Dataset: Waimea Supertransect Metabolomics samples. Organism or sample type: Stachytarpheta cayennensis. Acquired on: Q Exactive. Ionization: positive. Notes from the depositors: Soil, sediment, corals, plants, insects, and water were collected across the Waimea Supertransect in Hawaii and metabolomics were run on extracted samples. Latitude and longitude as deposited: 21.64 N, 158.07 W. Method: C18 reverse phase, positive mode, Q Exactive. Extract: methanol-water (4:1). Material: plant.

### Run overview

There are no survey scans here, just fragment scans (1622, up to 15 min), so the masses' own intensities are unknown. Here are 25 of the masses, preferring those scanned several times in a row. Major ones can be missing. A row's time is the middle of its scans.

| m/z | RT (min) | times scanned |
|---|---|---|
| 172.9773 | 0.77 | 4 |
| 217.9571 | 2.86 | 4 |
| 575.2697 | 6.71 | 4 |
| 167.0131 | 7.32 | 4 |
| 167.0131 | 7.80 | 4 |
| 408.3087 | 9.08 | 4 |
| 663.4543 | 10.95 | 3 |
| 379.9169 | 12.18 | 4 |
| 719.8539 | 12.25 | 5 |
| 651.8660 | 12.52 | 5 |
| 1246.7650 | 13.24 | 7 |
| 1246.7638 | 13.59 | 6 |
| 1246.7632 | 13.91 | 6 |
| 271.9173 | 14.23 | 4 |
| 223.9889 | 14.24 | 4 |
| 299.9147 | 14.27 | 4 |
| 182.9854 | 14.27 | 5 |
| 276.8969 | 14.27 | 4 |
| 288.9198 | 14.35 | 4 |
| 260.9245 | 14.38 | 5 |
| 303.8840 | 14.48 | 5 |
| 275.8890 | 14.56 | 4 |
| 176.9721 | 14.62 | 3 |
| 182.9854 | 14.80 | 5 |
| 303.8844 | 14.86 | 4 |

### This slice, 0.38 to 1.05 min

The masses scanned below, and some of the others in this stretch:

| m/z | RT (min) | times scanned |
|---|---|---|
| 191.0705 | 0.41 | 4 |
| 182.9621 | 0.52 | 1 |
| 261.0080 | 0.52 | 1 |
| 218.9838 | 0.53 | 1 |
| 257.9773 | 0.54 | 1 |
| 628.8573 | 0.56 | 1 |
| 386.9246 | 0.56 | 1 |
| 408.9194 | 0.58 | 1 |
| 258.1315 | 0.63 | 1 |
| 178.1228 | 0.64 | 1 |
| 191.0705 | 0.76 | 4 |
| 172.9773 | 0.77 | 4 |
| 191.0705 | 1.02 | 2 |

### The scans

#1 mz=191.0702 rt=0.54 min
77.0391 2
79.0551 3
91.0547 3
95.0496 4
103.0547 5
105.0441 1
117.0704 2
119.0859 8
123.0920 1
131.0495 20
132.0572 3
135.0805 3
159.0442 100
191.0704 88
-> The ion is C11H11O3+. (p = 1.00).
Assigned peaks: 191.0704 C11H11O3+ (precursor) | 159.0442 C10H7O2+ (CH4O lost) | 131.0495 C9H7O+ (C2H4O2 lost) | 119.0859 C9H11+ (C2O3 lost) | 103.0547 C8H7+ (C3H4O3 lost) | 95.0496 C6H7O+ (C5H4O2 lost)

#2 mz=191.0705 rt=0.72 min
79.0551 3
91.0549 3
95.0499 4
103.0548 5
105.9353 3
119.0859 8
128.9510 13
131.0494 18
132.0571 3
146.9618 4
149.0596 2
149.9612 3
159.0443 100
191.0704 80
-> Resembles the [M+H-H2O]+ spectrum of Zingerone (COc1cc(CCC(C)=O)ccc1O, m/z 177.0910); the precursor differs by +O -H2. Ion formula C11H11O3+. The formula is firmer than the structure.
Assigned peaks: 191.0704 C11H11O3+ (precursor) | 159.0443 C10H7O2+ (CH4O lost) | 131.0494 C9H7O+ (C2H4O2 lost) | 103.0548 C8H7+ (C3H4O3 lost) | 91.0549 C7H7+

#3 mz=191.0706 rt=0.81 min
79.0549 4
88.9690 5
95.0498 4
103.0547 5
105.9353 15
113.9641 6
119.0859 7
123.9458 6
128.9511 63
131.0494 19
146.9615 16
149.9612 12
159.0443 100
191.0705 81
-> The ion is C11H11O3+. (p = 0.97).
Assigned peaks: 191.0705 C11H11O3+ (precursor) | 159.0443 C10H7O2+ (CH4O lost) | 131.0494 C9H7O+ (C2H4O2 lost) | 119.0859 C9H11+ (C2O3 lost) | 103.0547 C8H7+ (C3H4O3 lost) | 95.0498 C6H7O+ (C5H4O2 lost) | 79.0549 C6H7+

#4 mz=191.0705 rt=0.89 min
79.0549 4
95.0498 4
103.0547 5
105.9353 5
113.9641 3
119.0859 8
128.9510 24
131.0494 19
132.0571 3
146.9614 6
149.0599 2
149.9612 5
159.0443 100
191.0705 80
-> The ion is C11H11O3+. (p = 0.97).
Assigned peaks: 191.0705 C11H11O3+ (precursor) | 159.0443 C10H7O2+ (CH4O lost) | 131.0494 C9H7O+ (C2H4O2 lost) | 119.0859 C9H11+ (C2O3 lost) | 103.0547 C8H7+ (C3H4O3 lost)

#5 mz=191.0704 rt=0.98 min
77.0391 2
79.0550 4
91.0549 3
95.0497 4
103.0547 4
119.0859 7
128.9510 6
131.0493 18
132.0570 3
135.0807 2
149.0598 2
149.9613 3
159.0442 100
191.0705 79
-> The ion is C11H11O3+. (p = 1.00).
Assigned peaks: 191.0705 C11H11O3+ (precursor) | 159.0442 C10H7O2+ (CH4O lost) | 131.0493 C9H7O+ (C2H4O2 lost) | 119.0859 C9H11+ (C2O3 lost) | 103.0547 C8H7+ (C3H4O3 lost) | 95.0497 C6H7O+ (C5H4O2 lost) | 79.0550 C6H7+

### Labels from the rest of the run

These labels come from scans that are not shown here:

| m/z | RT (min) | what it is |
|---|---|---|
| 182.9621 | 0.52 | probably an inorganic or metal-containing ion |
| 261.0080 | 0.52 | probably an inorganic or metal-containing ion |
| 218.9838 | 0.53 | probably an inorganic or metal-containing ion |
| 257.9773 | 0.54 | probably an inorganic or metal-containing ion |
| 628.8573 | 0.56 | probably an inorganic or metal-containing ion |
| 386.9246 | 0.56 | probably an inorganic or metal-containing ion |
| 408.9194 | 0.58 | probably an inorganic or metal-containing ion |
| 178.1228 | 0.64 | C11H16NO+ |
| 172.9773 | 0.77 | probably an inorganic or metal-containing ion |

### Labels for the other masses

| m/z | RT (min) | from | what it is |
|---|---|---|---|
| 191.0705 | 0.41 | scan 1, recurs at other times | C11H11O3+ (perhaps background, or a peak's tail) |
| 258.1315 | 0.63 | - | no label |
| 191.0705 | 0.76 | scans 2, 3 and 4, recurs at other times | C11H11O3+ (perhaps background, or a peak's tail) |
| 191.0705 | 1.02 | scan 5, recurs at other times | C11H11O3+ (perhaps background, or a peak's tail) |